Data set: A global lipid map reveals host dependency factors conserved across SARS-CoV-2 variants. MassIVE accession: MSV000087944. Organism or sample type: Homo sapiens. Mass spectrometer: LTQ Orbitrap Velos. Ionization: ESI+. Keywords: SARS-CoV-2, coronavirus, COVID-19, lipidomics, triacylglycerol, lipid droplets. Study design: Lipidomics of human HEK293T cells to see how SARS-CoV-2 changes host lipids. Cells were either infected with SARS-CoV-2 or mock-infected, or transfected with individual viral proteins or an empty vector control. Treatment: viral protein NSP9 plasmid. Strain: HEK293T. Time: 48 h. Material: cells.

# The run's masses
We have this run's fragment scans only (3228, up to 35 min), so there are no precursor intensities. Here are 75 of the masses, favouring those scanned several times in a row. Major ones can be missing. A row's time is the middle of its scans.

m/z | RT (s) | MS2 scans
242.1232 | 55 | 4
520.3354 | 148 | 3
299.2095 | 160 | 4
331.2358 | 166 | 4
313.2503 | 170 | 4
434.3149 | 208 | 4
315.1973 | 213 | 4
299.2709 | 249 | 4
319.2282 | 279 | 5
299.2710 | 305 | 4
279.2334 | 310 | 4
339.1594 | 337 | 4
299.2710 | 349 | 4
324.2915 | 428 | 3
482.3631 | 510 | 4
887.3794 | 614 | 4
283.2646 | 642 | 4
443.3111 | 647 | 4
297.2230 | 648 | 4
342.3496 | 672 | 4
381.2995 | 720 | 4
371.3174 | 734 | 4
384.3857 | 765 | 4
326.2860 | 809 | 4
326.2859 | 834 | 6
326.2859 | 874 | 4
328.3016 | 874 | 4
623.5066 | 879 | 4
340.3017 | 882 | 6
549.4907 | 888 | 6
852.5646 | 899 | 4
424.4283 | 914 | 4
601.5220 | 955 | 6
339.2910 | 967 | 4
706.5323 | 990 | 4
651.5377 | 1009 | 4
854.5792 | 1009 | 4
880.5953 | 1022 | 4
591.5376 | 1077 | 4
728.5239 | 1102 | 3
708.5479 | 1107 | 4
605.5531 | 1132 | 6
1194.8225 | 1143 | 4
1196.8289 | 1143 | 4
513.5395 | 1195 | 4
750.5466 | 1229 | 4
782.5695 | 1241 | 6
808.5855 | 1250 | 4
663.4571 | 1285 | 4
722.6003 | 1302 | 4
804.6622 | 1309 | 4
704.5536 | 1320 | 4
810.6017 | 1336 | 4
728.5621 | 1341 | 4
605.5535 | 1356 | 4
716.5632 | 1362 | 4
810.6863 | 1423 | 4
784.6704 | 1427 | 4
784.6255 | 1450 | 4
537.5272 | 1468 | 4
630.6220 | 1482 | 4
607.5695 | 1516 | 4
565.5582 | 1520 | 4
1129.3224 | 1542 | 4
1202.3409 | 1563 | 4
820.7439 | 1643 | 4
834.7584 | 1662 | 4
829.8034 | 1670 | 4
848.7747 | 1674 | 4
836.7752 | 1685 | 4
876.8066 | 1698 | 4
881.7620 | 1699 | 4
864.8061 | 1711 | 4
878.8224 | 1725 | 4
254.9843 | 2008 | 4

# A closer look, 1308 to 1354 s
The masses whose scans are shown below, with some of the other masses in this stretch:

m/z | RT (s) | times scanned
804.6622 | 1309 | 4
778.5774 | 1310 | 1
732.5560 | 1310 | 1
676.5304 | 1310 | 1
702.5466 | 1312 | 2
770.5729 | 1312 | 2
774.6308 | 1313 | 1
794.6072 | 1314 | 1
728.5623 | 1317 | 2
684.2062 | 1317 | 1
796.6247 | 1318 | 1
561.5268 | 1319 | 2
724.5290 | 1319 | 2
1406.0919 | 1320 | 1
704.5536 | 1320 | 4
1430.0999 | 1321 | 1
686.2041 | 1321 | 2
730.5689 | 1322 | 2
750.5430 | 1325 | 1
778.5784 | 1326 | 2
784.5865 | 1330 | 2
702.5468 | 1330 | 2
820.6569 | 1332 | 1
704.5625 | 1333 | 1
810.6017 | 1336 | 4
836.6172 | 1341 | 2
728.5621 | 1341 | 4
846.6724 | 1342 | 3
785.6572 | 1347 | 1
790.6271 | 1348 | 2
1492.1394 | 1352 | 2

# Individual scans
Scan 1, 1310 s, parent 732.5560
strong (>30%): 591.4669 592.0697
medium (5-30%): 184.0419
Ion formula C40H79NO8P+; adduct and structure open. This scan alone may not settle the call.

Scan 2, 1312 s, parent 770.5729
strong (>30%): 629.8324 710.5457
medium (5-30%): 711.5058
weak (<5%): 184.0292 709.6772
Tentative composition C43H81NO8P+. Much of the strong signal is not assigned to this ion.

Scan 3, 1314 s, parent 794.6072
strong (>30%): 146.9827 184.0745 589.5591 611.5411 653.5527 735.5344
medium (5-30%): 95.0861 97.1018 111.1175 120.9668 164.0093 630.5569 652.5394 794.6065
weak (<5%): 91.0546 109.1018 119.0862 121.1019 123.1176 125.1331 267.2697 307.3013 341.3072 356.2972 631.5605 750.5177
A weak lead: PC O-36:2, C44H86NO7P, [M+Na]+.
Peaks:
- 794.6065 C44H86NNaO7P+ (precursor)
- 735.5344 C41H77NaO7P+
- 589.5591 C39H73O3+
- 164.0093 C2H8NNaO4P+
- 146.9827 C2H5NaO4P+
- 111.1175 C8H15+
- 109.1018 C8H13+
- 97.1018 C7H13+
- 95.0861 C7H11+

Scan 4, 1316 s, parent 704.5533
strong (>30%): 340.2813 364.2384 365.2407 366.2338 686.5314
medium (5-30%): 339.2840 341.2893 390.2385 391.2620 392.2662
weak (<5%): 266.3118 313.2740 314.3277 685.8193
Tentative composition C39H77NO7P+. Likely class: Glycerophospholipids. What was isolated is the M+2 isotope of that ion.

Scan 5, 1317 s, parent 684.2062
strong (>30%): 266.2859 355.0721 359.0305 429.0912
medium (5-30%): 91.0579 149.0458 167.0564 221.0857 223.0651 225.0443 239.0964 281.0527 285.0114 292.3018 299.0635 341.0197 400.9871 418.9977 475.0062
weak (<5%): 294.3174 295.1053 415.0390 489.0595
Reads as siloxane background ion.

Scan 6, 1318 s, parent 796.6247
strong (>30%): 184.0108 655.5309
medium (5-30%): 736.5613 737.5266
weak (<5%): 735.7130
Tentative composition C46H87NO7P+. This scan alone may not settle the call. Much of the strong signal is not assigned to this ion.

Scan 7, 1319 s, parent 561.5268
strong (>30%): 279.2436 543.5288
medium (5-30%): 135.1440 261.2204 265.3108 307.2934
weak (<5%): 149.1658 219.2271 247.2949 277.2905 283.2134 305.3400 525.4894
Tentative composition C37H69O3+. This scan alone may not settle the call. Much of the strong signal is not assigned to this ion.

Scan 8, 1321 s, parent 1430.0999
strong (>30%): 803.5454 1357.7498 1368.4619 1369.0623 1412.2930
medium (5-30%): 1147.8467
Tentative composition C78H156N2NaO14P2+. Another ion of the same compound would help confirm this. Much of the strong signal is not assigned to this ion.

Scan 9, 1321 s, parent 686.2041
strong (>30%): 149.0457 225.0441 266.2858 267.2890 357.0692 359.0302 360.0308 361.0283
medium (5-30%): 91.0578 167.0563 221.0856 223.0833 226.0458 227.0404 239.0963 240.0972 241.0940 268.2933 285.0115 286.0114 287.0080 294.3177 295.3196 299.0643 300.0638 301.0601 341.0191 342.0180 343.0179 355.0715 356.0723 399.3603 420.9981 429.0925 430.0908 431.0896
Reads as siloxane background ion.

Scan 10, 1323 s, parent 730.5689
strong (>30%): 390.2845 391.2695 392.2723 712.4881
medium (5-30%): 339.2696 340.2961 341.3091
Tentative composition C41H79NO7P+. What was isolated is the M+2 isotope of that ion.

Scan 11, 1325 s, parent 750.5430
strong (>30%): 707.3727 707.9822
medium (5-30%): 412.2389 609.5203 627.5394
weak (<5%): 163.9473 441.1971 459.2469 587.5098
Tentative composition C41H78NNaO7P+. Another ion of the same compound would help confirm this. Much of the strong signal is not assigned to this ion.

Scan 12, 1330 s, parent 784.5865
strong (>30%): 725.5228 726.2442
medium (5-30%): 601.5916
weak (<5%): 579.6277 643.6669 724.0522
Tentative composition C42H84NNaO8P+. Much of the strong signal is not assigned to this ion.

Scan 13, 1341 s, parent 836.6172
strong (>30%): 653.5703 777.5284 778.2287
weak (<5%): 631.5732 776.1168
Tentative composition C46H88NNaO8P+. This scan alone may not settle the call.

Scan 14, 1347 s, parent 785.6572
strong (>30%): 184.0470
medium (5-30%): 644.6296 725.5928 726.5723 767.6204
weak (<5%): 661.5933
Tentative composition C45H90N2O6P+. This scan alone may not settle the call.

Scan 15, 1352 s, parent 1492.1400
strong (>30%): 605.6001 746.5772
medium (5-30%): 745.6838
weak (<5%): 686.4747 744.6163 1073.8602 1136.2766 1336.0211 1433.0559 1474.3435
Ion formula C82H161N2O16P2+; adduct and structure open. Another ion of the same compound would help confirm this. Much of the strong signal is not assigned to this ion.

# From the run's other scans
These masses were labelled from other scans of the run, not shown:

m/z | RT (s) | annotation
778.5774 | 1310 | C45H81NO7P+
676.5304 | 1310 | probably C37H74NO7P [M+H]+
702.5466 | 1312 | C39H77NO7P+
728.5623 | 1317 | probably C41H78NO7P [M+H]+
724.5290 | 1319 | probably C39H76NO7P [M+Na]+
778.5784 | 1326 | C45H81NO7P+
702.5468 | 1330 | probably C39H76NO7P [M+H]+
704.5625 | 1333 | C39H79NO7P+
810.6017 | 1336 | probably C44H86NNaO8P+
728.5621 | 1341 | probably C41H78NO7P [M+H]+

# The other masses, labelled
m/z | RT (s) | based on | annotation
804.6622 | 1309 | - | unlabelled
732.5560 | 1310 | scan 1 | probably C40H79NO8P+
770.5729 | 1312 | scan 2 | tentatively C43H81NO8P+ (the spectrum may be mixed)
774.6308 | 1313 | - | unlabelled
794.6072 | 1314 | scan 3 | tentatively PC O-36:2, C44H86NO7P [M+Na]+
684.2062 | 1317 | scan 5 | probably a siloxane background ion
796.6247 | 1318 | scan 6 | tentatively C46H87NO7P+ (the spectrum may be mixed)
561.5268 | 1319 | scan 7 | tentatively C37H69O3+ (the spectrum may be mixed)
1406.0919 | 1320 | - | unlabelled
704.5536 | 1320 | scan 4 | perhaps an isotope peak of C39H77NO7P+
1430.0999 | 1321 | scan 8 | tentatively C78H156N2NaO14P2+ (the spectrum may be mixed)
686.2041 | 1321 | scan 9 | probably a siloxane background ion
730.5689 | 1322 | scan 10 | perhaps an isotope peak of C41H79NO7P+
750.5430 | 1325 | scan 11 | tentatively C41H78NNaO7P+ (the spectrum may be mixed)
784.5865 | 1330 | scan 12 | tentatively C42H84NNaO8P+ (the spectrum may be mixed)
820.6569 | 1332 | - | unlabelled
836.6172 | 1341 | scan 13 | tentatively C46H88NNaO8P+
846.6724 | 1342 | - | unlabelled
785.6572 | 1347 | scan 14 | tentatively C45H90N2O6P+
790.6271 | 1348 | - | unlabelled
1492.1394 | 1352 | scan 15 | probably C82H161N2O16P2+ (the spectrum may be mixed)